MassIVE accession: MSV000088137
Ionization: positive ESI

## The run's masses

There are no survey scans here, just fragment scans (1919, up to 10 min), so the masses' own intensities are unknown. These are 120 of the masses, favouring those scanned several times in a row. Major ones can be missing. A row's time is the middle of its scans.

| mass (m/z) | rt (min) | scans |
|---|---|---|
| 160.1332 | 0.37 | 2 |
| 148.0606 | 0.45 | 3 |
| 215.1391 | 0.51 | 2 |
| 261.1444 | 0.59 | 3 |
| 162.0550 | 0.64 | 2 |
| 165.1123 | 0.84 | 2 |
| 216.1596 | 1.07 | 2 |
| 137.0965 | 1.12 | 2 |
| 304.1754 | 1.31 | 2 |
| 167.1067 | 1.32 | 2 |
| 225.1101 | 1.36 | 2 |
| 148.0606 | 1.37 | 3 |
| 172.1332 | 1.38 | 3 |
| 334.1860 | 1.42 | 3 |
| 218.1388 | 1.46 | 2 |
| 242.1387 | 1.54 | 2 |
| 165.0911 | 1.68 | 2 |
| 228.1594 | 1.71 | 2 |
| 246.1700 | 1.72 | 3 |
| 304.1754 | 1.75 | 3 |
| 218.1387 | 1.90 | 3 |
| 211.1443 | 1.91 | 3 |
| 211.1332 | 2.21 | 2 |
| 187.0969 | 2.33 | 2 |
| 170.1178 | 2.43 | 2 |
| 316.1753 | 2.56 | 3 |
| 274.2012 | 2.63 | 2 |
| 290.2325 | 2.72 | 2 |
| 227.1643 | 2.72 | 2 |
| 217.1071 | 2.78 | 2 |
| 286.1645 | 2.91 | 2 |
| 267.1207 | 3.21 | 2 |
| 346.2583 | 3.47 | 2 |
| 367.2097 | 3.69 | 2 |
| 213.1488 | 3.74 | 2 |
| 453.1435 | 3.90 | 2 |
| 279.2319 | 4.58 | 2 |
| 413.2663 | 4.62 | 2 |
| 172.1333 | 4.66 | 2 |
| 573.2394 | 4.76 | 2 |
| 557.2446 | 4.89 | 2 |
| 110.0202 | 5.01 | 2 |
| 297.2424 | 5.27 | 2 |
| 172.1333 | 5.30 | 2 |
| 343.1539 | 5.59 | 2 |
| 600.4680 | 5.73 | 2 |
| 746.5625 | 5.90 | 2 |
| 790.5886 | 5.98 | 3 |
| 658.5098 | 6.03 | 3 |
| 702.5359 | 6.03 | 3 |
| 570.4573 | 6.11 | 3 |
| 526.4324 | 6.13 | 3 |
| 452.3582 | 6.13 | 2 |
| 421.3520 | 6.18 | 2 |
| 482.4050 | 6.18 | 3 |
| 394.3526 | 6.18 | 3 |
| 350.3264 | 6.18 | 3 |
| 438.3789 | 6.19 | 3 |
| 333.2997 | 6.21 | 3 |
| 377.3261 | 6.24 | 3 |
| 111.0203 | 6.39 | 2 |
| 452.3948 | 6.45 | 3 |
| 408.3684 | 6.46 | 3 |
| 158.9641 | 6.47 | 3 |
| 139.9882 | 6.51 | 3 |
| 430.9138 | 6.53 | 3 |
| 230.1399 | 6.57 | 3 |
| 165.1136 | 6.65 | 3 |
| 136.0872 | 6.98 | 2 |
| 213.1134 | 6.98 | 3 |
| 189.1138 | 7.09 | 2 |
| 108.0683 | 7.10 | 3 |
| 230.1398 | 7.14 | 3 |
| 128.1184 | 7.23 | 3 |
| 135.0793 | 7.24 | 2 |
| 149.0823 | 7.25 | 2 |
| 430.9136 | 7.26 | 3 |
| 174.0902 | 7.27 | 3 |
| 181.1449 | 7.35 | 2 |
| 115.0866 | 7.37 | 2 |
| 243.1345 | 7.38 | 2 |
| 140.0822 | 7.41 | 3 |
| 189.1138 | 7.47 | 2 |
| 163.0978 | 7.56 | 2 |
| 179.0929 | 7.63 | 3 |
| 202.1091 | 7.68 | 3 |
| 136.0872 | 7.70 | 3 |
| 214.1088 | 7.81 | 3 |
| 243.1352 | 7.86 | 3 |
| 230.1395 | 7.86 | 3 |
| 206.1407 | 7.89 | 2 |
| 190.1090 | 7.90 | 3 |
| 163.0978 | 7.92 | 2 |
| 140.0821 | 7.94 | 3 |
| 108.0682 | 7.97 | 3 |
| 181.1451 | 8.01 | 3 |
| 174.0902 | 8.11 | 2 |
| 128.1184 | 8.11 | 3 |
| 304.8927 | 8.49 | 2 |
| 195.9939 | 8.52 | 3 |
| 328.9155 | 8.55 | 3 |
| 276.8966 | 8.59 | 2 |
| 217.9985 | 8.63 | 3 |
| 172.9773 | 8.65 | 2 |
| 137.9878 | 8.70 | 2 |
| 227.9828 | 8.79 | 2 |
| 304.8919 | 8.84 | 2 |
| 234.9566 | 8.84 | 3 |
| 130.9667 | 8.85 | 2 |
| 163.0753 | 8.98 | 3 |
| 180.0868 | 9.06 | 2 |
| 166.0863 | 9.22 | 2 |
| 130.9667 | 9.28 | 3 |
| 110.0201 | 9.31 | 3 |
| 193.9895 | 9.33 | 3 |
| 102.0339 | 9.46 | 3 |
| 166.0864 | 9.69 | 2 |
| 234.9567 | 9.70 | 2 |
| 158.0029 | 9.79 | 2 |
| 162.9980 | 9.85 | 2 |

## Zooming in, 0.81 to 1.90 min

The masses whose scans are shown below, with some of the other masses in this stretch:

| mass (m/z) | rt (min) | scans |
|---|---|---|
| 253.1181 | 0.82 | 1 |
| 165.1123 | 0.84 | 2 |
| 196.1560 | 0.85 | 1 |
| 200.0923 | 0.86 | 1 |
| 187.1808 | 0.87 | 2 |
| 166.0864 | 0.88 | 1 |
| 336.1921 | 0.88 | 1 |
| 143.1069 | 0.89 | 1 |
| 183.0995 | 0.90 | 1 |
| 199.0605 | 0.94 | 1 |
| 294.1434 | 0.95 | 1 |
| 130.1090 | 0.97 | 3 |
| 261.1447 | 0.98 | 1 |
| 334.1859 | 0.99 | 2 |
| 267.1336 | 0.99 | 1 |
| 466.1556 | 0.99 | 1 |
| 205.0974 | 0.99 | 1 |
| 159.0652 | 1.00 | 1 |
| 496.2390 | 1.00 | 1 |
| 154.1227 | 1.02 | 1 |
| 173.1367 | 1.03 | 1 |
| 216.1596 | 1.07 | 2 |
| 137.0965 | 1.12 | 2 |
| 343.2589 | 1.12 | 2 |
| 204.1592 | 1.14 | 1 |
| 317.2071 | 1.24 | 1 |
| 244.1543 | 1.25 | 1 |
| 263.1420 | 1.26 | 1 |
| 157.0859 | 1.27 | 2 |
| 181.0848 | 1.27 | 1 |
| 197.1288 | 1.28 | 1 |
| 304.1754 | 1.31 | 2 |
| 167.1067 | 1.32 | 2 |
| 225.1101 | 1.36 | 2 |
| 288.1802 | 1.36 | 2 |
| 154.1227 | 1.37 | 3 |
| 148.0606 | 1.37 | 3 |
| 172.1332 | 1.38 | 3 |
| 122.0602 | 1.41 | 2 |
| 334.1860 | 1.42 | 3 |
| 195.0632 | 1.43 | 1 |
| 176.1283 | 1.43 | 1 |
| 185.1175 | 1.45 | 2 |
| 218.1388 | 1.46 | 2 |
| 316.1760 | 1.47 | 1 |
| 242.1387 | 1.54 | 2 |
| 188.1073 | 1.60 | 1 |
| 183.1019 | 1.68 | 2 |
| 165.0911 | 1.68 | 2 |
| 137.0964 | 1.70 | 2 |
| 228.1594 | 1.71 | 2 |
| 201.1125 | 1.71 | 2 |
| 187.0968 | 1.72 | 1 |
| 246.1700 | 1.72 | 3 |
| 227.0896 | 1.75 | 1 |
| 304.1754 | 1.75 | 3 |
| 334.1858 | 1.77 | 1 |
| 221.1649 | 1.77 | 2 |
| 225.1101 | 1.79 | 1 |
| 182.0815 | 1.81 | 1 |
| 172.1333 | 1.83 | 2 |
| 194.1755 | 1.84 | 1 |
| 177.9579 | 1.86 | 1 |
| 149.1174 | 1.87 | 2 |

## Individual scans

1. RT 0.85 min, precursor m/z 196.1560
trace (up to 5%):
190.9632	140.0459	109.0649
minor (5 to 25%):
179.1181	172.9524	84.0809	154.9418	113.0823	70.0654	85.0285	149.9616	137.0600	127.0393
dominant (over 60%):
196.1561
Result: Low-mass fragments fit 113.0823 C4H9N4+.

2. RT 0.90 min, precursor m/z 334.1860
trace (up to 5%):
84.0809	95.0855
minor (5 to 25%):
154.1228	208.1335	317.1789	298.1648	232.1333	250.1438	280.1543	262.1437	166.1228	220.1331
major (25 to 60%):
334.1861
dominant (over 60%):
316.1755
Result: Ion C15H28NO7+, likely [M+H]+ of C15H27NO7; structure open. (p = 0.99).
Peaks:
  84.0809: C5H10N+
  95.0855: C7H11+
  154.1228: C9H16NO+ (loss of C6H12O6)
  166.1228: C10H16NO+ (loss of C5H12O6)
  208.1335: C12H18NO2+
  220.1331: C13H18NO2+
  232.1333: C14H18NO2+
  250.1438: C14H20NO3+
  262.1437: C15H20NO3+
  280.1543: C15H22NO4+ (loss of 3 H2O)
  298.1648: C15H24NO5+ (loss of 2 H2O)
  316.1755: C15H26NO6+ (loss of H2O)
  334.1861: C15H28NO7+ (precursor)

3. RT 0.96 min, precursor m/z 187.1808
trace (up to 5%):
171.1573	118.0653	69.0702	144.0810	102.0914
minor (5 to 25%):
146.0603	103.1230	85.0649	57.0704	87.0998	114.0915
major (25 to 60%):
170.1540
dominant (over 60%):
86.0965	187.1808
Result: Ion C10H23N2O+, likely [M+H]+ of C10H22N2O; structure open. (p = 0.99). Class: Carboximidic acids and derivatives.
Ranked candidates for C10H22N2O [M+H]+:
  C5:0 Cadaverine, CCCCC(=O)NCCCCCN (in silico): 8%
  N-(5-aminopentyl)-3-methylbutanamide, CC(C)CC(=O)NCCCCCN (in silico): 4%
  other: 88%
Peaks:
  57.0704: C4H9+ (loss of C6H14N2O)
  85.0649: C5H9O+ (loss of C5H14N2)
  86.0965: C5H12N+ (loss of C5H11NO)
  103.1230: C5H15N2+ (loss of C5H8O)
  114.0915: C6H12NO+ (loss of C4H11N)
  170.1540: C10H20NO+ (loss of NH3)
  187.1808: C10H23N2O+ (precursor)

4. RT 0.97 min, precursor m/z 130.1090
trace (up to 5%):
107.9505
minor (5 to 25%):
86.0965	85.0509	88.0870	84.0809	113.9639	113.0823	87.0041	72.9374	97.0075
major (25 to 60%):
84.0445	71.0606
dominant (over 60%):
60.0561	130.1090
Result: Ion C4H12N5+, likely [M+H]+ of C4H11N5; structure open. (p = 0.97). Class: Organonitrogen compounds.
Peaks:
  71.0606: C3H7N2+ (loss of CH5N3)
  88.0870: C3H10N3+ (loss of CH2N2)
  113.0823: C4H9N4+ (loss of NH3)
  130.1090: C4H12N5+ (precursor)

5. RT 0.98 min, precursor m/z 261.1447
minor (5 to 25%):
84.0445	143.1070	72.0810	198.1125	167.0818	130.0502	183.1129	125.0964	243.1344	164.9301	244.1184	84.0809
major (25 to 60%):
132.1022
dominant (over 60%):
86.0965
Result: Tentative: gamma-Glutamylleucine (C11H20N2O5, [M+H]+), CC(C)CC(NC(=O)CCC(N)C(=O)O)C(=O)O, or a close isomer. Class: Organic acids and derivatives / Carboxylic acids and derivatives.
Peaks:
  84.0445: C4H6NO+ (loss of C7H15NO4)
  86.0965: C5H12N+ (loss of C6H9NO5)
  130.0502: C5H8NO3+ (loss of C6H13NO2)
  132.1022: C6H14NO2+ (loss of C5H7NO3)
  198.1125: C10H16NO3+ (loss of CH5NO2)
  243.1344: C11H19N2O4+ (loss of H2O)
  244.1184: C11H18NO5+ (loss of NH3)

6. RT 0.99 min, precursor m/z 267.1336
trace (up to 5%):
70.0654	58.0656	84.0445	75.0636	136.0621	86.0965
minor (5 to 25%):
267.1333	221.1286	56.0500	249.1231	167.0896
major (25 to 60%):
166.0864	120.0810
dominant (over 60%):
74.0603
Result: Neutral formula C13H18N2O4 ([M+H]+); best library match H-Thr-Phe-OH, SMILES CC(O)C(N)C(=O)NC(Cc1ccccc1)C(=O)O. (Organic acids and derivatives / Carboxylic acids and derivatives).
Peaks:
  56.0500: C3H6N+
  58.0656: C3H8N+
  70.0654: C4H8N+ (loss of C9H11NO4)
  74.0603: C3H8NO+ (loss of C10H11NO3)
  84.0445: C4H6NO+ (loss of C9H13NO3)
  86.0965: C5H12N+ (loss of C8H7NO4)
  120.0810: C8H10N+ phenylalanine immonium
  166.0864: C9H12NO2+ (loss of C4H7NO2)
  221.1286: C12H17N2O2+ (loss of CH2O2)
  249.1231: C13H17N2O3+ (loss of H2O)
  267.1333: C13H19N2O4+ (precursor)

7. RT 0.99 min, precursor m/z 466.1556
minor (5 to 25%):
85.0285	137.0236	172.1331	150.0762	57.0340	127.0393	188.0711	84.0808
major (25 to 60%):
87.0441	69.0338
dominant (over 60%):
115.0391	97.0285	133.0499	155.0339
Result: Ion formula C18H28NO13+; adduct and structure open. (p = 1.00).
Peaks:
  57.0340: C3H5O+
  69.0338: C4H5O+
  85.0285: C4H5O2+
  87.0441: C4H7O2+
  97.0285: C5H5O2+
  115.0391: C5H7O3+
  127.0393: C6H7O3+
  133.0499: C5H9O4+
  137.0236: C7H5O3+
  150.0762: C5H12NO4+
  155.0339: C7H7O4+
  172.1331: C9H18NO2+
  188.0711: C11H10NO2+

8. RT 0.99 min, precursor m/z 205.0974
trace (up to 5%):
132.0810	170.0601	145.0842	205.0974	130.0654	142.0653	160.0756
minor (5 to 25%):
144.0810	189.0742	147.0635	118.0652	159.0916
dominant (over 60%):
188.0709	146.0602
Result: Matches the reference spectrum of Tryptophan. Formula C11H12N2O2, ion [M+H]+, structure c12ccccc1c(CC(N)C(=O)O)c[nH]2. The isomer O=C(O)CNCc1c[nH]c2ccccc12 fits about as well. Class: Organoheterocyclic compounds > Indoles and derivatives.
Peaks:
  118.0652: C8H8N+ (loss of C3H5NO2)
  130.0654: C9H8N+ (loss of C2H5NO2)
  132.0810: C9H10N+ (loss of C2H3NO2)
  142.0653: C10H8N+ (loss of CH5NO2)
  144.0810: C10H10N+ (loss of CH3NO2)
  146.0602: C9H8NO+ (loss of C2H5NO)
  159.0916: C10H11N2+ (loss of CH2O2)
  160.0756: C10H10NO+ (loss of CH3NO)
  170.0601: C11H8NO+ (loss of H2O + NH3)
  188.0709: C11H10NO2+ (loss of NH3)
  205.0974: C11H13N2O2+ (precursor)

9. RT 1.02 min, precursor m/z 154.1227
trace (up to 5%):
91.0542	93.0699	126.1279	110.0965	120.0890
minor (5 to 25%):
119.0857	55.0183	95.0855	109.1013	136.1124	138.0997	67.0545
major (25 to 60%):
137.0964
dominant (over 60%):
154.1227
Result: Ion formula C9H16NO+; adduct and structure open. May be an in-source fragment. (p = 1.00).
Peaks:
  55.0183: C3H3O+ (loss of C6H13N)
  67.0545: C5H7+ (loss of C4H9NO)
  91.0542: C7H7+
  93.0699: C7H9+ (loss of C2H7NO)
  95.0855: C7H11+ (loss of C2H5NO)
  109.1013: C8H13+ (loss of CH3NO)
  110.0965: C7H12N+ (loss of C2H4O)
  119.0857: C9H11+ (loss of H2O + NH3)
  126.1279: C8H16N+ (loss of CO)
  136.1124: C9H14N+ (loss of H2O)
  137.0964: C9H13O+ (loss of NH3)
  154.1227: C9H16NO+ (precursor)

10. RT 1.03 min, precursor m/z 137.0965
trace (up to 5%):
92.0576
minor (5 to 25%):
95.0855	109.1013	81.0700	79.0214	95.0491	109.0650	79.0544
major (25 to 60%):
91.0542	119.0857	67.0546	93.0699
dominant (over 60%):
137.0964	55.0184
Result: Ion formula C9H13O+; adduct and structure open. May be an in-source fragment. (p = 0.99).
Peaks:
  55.0184: C3H3O+ (loss of C6H10)
  67.0546: C5H7+ (loss of C4H6O)
  79.0544: C6H7+ (loss of C3H6O)
  81.0700: C6H9+ (loss of C3H4O)
  91.0542: C7H7+ (loss of C2H6O)
  93.0699: C7H9+ (loss of C2H4O)
  95.0491: C6H7O+ (loss of C3H6)
  95.0855: C7H11+ (loss of C2H2O)
  109.0650: C7H9O+ (loss of C2H4)
  109.1013: C8H13+ (loss of CO)
  119.0857: C9H11+ (loss of H2O)
  137.0964: C9H13O+ (precursor)

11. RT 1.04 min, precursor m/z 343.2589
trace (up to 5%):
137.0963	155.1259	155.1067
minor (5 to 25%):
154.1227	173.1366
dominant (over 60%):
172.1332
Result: Ion formula C18H35N2O4+; adduct and structure open. (p = 1.00). Class: Carboxylic acids and derivatives.
Peaks:
  137.0963: C9H13O+
  154.1227: C9H16NO+ (loss of C9H19NO3)
  172.1332: C9H18NO2+ (loss of C9H17NO2)

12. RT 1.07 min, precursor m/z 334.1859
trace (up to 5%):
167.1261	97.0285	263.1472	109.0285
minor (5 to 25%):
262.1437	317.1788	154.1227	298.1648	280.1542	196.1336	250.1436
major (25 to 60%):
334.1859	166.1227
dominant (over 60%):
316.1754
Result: Ion C15H28NO7+, likely [M+H]+ of C15H27NO7; structure open. (p = 0.92).
Peaks:
  154.1227: C9H16NO+ (loss of C6H12O6)
  166.1227: C10H16NO+ (loss of C5H12O6)
  196.1336: C11H18NO2+ (loss of C4H10O5)
  250.1436: C14H20NO3+
  262.1437: C15H20NO3+
  280.1542: C15H22NO4+ (loss of 3 H2O)
  298.1648: C15H24NO5+ (loss of 2 H2O)
  316.1754: C15H26NO6+ (loss of H2O)
  334.1859: C15H28NO7+ (precursor)

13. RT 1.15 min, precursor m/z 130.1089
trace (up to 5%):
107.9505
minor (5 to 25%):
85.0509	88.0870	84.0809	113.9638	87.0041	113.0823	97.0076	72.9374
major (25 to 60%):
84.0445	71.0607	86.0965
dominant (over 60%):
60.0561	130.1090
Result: Ion C4H12N5+, likely [M+H]+ of C4H11N5; structure open. (p = 0.97). Class: Organonitrogen compounds.
Peaks:
  71.0607: C3H7N2+ (loss of CH5N3)
  88.0870: C3H10N3+ (loss of CH2N2)
  113.0823: C4H9N4+ (loss of NH3)
  130.1090: C4H12N5+ (precursor)

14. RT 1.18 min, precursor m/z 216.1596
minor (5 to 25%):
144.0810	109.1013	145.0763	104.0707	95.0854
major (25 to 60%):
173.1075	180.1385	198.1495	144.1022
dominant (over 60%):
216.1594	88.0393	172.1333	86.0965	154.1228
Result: Ion C11H22NO3+, likely [M+H]+ of C11H21NO3; structure open. (p = 0.84).
Peaks:
  86.0965: C5H12N+ (loss of C6H10O3)
  88.0393: C3H6NO2+ (loss of C8H16O)
  95.0854: C7H11+ (loss of C4H11NO3)
  104.0707: C4H10NO2+ (loss of C7H12O)
  109.1013: C8H13+ (loss of C3H9NO3)
  144.1022: C7H14NO2+ (loss of C4H8O)
  154.1228: C9H16NO+ (loss of C2H6O2)
  172.1333: C9H18NO2+ (loss of C2H4O)
  180.1385: C11H18NO+ (loss of 2 H2O)
  198.1495: C11H20NO2+ (loss of H2O)
  216.1594: C11H22NO3+ (precursor)

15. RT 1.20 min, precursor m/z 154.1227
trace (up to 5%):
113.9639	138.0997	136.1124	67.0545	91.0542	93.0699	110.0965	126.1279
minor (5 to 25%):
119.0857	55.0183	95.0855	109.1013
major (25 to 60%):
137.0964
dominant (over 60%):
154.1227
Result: Ion formula C9H16NO+; adduct and structure open. (p = 1.00).
Peaks:
  55.0183: C3H3O+ (loss of C6H13N)
  67.0545: C5H7+ (loss of C4H9NO)
  91.0542: C7H7+
  93.0699: C7H9+ (loss of C2H7NO)
  95.0855: C7H11+ (loss of C2H5NO)
  109.1013: C8H13+ (loss of CH3NO)
  110.0965: C7H12N+ (loss of C2H4O)
  119.0857: C9H11+ (loss of H2O + NH3)
  126.1279: C8H16N+ (loss of CO)
  136.1124: C9H14N+ (loss of H2O)
  137.0964: C9H13O+ (loss of NH3)
  154.1227: C9H16NO+ (precursor)

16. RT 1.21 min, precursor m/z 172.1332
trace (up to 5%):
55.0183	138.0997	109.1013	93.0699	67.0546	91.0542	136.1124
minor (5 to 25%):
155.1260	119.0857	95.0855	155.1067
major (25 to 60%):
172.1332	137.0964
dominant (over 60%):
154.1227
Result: Neutral formula C9H17NO2 ([M+H]+); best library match gabapentin, SMILES NCC1(CC(=O)O)CCCCC1. Compound class: Organic acids and derivatives > Carboxylic acids and derivatives.
Peaks:
  55.0183: C3H3O+ (loss of C6H15NO)
  67.0546: C5H7+ (loss of C4H11NO2)
  91.0542: C7H7+
  93.0699: C7H9+
  95.0855: C7H11+ (loss of C2H7NO2)
  109.1013: C8H13+ (loss of CH5NO2)
  119.0857: C9H11+ (loss of 2 H2O + NH3)
  136.1124: C9H14N+ (loss of 2 H2O)
  137.0964: C9H13O+ (loss of H2O + NH3)
  154.1227: C9H16NO+ (loss of H2O)
  155.1067: C9H15O2+ (loss of NH3)
  172.1332: C9H18NO2+ (precursor)

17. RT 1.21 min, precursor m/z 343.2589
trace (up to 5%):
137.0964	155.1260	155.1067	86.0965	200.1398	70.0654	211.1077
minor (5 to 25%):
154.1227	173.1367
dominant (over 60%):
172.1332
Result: Ion formula C18H35N2O4+; adduct and structure open. (p = 1.00). Class: Carboxylic acids and derivatives.
Peaks:
  154.1227: C9H16NO+ (loss of C9H19NO3)
  172.1332: C9H18NO2+ (loss of C9H17NO2)

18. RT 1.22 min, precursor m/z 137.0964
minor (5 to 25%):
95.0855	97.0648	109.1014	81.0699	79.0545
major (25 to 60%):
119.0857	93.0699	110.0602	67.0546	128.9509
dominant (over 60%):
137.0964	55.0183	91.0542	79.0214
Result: Ion formula C9H13O+; adduct and structure open. May be an in-source fragment. (p = 0.99).
Peaks:
  55.0183: C3H3O+ (loss of C6H10)
  67.0546: C5H7+ (loss of C4H6O)
  79.0545: C6H7+ (loss of C3H6O)
  81.0699: C6H9+ (loss of C3H4O)
  91.0542: C7H7+ (loss of C2H6O)
  93.0699: C7H9+ (loss of C2H4O)
  95.0855: C7H11+ (loss of C2H2O)
  97.0648: C6H9O+ (loss of C3H4)
  109.1014: C8H13+ (loss of CO)
  119.0857: C9H11+ (loss of H2O)
  137.0964: C9H13O+ (precursor)

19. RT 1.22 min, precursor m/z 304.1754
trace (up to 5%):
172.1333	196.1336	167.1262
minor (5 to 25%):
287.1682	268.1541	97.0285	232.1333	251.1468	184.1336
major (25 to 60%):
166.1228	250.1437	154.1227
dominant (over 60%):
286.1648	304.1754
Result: Ion C14H26NO6+, likely [M+H]+ of C14H25NO6; structure open. (p = 0.99).
Ranked candidates for C14H25NO6 [M+H]+:
  O=C(O)CC1(CNCC2(O)OCC(O)C2O)CCCCC1 (in silico): 14%
  CC(C)CC1CC(=O)N(CC2(O)OCC(O)C(O)C2O)C1: 3%
  other: 83%
Peaks:
  97.0285: C5H5O2+
  154.1227: C9H16NO+ (loss of C5H10O5)
  166.1228: C10H16NO+ (loss of C4H10O5)
  172.1333: C9H18NO2+ (loss of C5H8O4)
  184.1336: C10H18NO2+ (loss of C4H8O4)
  196.1336: C11H18NO2+ (loss of C3H8O4)
  232.1333: C14H18NO2+
  250.1437: C14H20NO3+ (loss of 3 H2O)
  268.1541: C14H22NO4+ (loss of 2 H2O)
  286.1648: C14H24NO5+ (loss of H2O)
  304.1754: C14H26NO6+ (precursor)

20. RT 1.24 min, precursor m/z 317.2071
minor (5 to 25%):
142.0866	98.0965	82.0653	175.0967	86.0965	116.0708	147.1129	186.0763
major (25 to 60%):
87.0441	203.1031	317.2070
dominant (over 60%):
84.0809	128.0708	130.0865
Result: Ion C15H29N2O5+, likely [M+H]+ of C15H28N2O5; structure open. (p = 0.84). Class: Carboxylic acids and derivatives.
Peaks:
  82.0653: C5H8N+
  84.0809: C5H10N+
  86.0965: C5H12N+
  87.0441: C4H7O2+
  98.0965: C6H12N+
  116.0708: C5H10NO2+
  128.0708: C6H10NO2+ (loss of C9H19NO3)
  130.0865: C6H12NO2+ (loss of C9H17NO3)
  142.0866: C7H12NO2+ (loss of C8H17NO3)
  147.1129: C6H15N2O2+ (loss of C9H14O3)
  175.0967: C8H15O4+ (loss of C7H14N2O)
  186.0763: C8H12NO4+ (loss of C7H17NO)
  203.1031: C8H15N2O4+ (loss of C7H14O)
  317.2070: C15H29N2O5+ (precursor)

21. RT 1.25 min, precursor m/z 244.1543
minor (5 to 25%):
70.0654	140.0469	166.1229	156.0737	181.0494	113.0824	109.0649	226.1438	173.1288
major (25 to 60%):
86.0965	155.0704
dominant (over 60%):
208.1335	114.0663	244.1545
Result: Ion formula C12H22NO4+; adduct and structure open. (p = 0.94).
Peaks:
  70.0654: C4H8N+ (loss of C8H14O4)
  86.0965: C5H12N+ (loss of C7H10O4)
  109.0649: C7H9O+ (loss of C5H13NO3)
  140.0469: C7H8O3+•
  155.0704: C8H11O3+ (loss of C4H11NO)
  166.1229: C10H16NO+ (loss of C2H6O3)
  208.1335: C12H18NO2+ (loss of 2 H2O)
  226.1438: C12H20NO3+ (loss of H2O)
  244.1545: C12H22NO4+ (precursor)

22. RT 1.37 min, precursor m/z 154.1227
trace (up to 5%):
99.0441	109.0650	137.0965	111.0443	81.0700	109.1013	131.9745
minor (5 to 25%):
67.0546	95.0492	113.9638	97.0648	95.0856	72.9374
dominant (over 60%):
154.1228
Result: Ion formula C9H16NO+; adduct and structure open. (p = 0.98).
Ranked candidates for C9H17NO2 [M+H-H2O]+:
  gabapentin, NCC1(CC(=O)O)CCCCC1: 22%
  other: 78%
Peaks:
  67.0546: C5H7+ (loss of C4H9NO)
  81.0700: C6H9+ (loss of C3H7NO)
  95.0492: C6H7O+ (loss of C3H9N)
  95.0856: C7H11+ (loss of C2H5NO)
  97.0648: C6H9O+ (loss of C3H7N)
  109.0650: C7H9O+ (loss of C2H7N)
  109.1013: C8H13+ (loss of CH3NO)
  137.0965: C9H13O+ (loss of NH3)
  154.1228: C9H16NO+ (precursor)

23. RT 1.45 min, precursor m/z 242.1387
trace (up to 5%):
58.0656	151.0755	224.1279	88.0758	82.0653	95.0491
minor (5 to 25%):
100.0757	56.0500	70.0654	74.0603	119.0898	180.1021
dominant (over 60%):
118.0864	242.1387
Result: Ion formula C12H20NO4+; adduct and structure open. (p = 1.00). Class: Phenol ethers.
Peaks:
  56.0500: C3H6N+ (loss of C9H14O4)
  70.0654: C4H8N+ (loss of C8H12O4)
  74.0603: C3H8NO+ (loss of C9H12O3)
  100.0757: C5H10NO+ (loss of C7H10O3)
  118.0864: C5H12NO2+ (loss of C7H8O2)
  180.1021: C10H14NO2+ (loss of C2H6O2)
  242.1387: C12H20NO4+ (precursor)

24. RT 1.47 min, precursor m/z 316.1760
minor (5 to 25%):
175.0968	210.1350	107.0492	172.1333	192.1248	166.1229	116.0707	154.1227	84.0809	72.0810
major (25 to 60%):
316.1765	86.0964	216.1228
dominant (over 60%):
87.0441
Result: Tentative composition C15H26NO6+. This ion alone may not settle the call. (p = 0.83).
Peaks:
  72.0810: C4H10N+
  84.0809: C5H10N+
  86.0964: C5H12N+
  87.0441: C4H7O2+
  107.0492: C7H7O+
  116.0707: C5H10NO2+
  154.1227: C9H16NO+ (loss of C6H10O5)
  166.1229: C10H16NO+ (loss of C5H10O5)
  172.1333: C9H18NO2+ (loss of C6H8O4)
  175.0968: C8H15O4+ (loss of C7H11NO2)
  216.1228: C10H18NO4+ (loss of C5H8O2)
  316.1765: C15H26NO6+ (precursor)

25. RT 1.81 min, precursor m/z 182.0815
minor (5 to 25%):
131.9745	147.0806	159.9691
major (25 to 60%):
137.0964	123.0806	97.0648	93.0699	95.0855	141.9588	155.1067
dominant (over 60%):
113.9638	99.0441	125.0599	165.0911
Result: Tentative composition C9H12NO3+. Much of the strong signal is not assigned to this ion.

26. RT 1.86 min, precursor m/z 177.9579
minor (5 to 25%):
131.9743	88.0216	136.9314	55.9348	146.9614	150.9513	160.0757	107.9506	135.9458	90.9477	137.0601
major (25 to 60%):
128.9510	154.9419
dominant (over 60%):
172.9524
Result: Likely inorganic or metal-containing ion. (p = 0.80)

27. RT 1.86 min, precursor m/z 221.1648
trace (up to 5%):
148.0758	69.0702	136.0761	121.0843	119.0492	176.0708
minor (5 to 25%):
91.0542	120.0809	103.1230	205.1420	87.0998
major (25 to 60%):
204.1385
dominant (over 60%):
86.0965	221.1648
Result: Ion C13H21N2O+, likely [M+H]+ of C13H20N2O; structure open. (p = 0.99). Class: Benzene and substituted derivatives.
Ranked candidates for C13H20N2O [M+H]+:
  N-(5-aminopentyl)-2-phenylacetamide, NCCCCCNC(=O)Cc1ccccc1 (in silico): 23%
  other: 77%
Peaks:
  86.0965: C5H12N+ (loss of C8H9NO)
  91.0542: C7H7+ (loss of C6H14N2O)
  103.1230: C5H15N2+ (loss of C8H6O)
  120.0809: C8H10N+ (loss of C5H11NO)
  204.1385: C13H18NO+ (loss of NH3)
  221.1648: C13H21N2O+ (precursor)

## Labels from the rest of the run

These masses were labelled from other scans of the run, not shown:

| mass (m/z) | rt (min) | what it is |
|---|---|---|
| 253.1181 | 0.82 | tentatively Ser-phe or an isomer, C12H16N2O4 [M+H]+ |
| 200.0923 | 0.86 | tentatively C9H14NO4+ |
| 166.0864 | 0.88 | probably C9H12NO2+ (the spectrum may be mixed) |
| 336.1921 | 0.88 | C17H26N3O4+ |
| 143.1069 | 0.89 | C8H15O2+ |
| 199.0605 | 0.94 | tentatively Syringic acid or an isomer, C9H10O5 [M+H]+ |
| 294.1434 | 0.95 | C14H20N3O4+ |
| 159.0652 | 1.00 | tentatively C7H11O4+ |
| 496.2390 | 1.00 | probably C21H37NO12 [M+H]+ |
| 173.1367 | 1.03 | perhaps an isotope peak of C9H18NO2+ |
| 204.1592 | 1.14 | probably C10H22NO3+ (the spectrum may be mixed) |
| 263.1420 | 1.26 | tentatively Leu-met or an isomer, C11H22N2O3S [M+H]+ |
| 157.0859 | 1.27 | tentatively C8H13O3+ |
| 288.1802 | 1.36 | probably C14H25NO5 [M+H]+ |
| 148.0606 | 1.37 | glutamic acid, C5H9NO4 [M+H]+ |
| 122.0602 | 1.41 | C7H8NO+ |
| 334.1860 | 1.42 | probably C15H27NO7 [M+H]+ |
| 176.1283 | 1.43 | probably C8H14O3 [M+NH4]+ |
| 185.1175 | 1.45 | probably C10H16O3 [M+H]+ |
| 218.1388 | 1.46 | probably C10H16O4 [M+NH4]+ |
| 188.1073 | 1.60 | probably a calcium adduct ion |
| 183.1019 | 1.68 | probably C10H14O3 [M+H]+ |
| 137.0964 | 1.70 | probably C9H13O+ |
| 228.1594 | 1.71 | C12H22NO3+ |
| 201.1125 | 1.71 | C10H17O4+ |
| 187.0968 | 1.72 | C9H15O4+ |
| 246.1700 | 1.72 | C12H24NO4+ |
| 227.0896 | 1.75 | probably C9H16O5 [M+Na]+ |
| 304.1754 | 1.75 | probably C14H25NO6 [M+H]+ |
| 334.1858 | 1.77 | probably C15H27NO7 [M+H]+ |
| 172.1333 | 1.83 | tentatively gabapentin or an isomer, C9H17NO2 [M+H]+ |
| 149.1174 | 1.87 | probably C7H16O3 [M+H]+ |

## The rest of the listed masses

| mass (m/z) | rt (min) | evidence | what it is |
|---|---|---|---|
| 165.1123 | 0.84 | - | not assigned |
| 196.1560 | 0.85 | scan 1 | not assigned |
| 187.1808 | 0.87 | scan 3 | probably C10H22N2O [M+H]+ |
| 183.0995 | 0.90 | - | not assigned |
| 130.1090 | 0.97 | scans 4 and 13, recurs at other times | probably C4H11N5 [M+H]+ (perhaps background, or a peak's tail) |
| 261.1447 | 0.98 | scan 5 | tentatively gamma-Glutamylleucine or an isomer, C11H20N2O5 [M+H]+ |
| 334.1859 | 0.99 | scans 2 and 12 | probably C15H27NO7 [M+H]+ |
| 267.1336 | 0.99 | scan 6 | putatively H-Thr-Phe-OH, C13H18N2O4 [M+H]+ |
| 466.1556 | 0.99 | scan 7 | C18H28NO13+ |
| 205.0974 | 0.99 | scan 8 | putatively Tryptophan or an isomer, C11H12N2O2 [M+H]+ |
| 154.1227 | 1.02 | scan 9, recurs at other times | C9H16NO+ (perhaps background, or a peak's tail) |
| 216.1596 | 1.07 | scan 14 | probably C11H21NO3 [M+H]+ |
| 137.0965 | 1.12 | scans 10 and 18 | C9H13O+ |
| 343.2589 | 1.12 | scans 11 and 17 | C18H35N2O4+ |
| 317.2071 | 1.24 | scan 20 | probably C15H28N2O5 [M+H]+ |
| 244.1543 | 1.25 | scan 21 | C12H22NO4+ |
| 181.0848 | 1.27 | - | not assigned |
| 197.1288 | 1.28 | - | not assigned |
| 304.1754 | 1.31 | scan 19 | probably C14H25NO6 [M+H]+ |
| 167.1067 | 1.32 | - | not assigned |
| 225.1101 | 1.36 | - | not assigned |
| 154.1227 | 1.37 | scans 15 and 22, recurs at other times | C9H16NO+ (perhaps background, or a peak's tail) |
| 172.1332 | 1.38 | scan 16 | putatively gabapentin, C9H17NO2 [M+H]+ |
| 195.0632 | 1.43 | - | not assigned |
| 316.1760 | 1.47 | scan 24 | tentatively C15H26NO6+ |
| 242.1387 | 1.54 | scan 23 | C12H20NO4+ |
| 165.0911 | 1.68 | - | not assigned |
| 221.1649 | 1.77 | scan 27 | probably C13H20N2O [M+H]+ |
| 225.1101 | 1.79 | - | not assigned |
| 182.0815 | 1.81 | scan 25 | tentatively C9H12NO3+ (the spectrum may be mixed) |
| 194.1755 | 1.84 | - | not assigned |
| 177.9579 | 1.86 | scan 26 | probably an inorganic or metal-containing ion |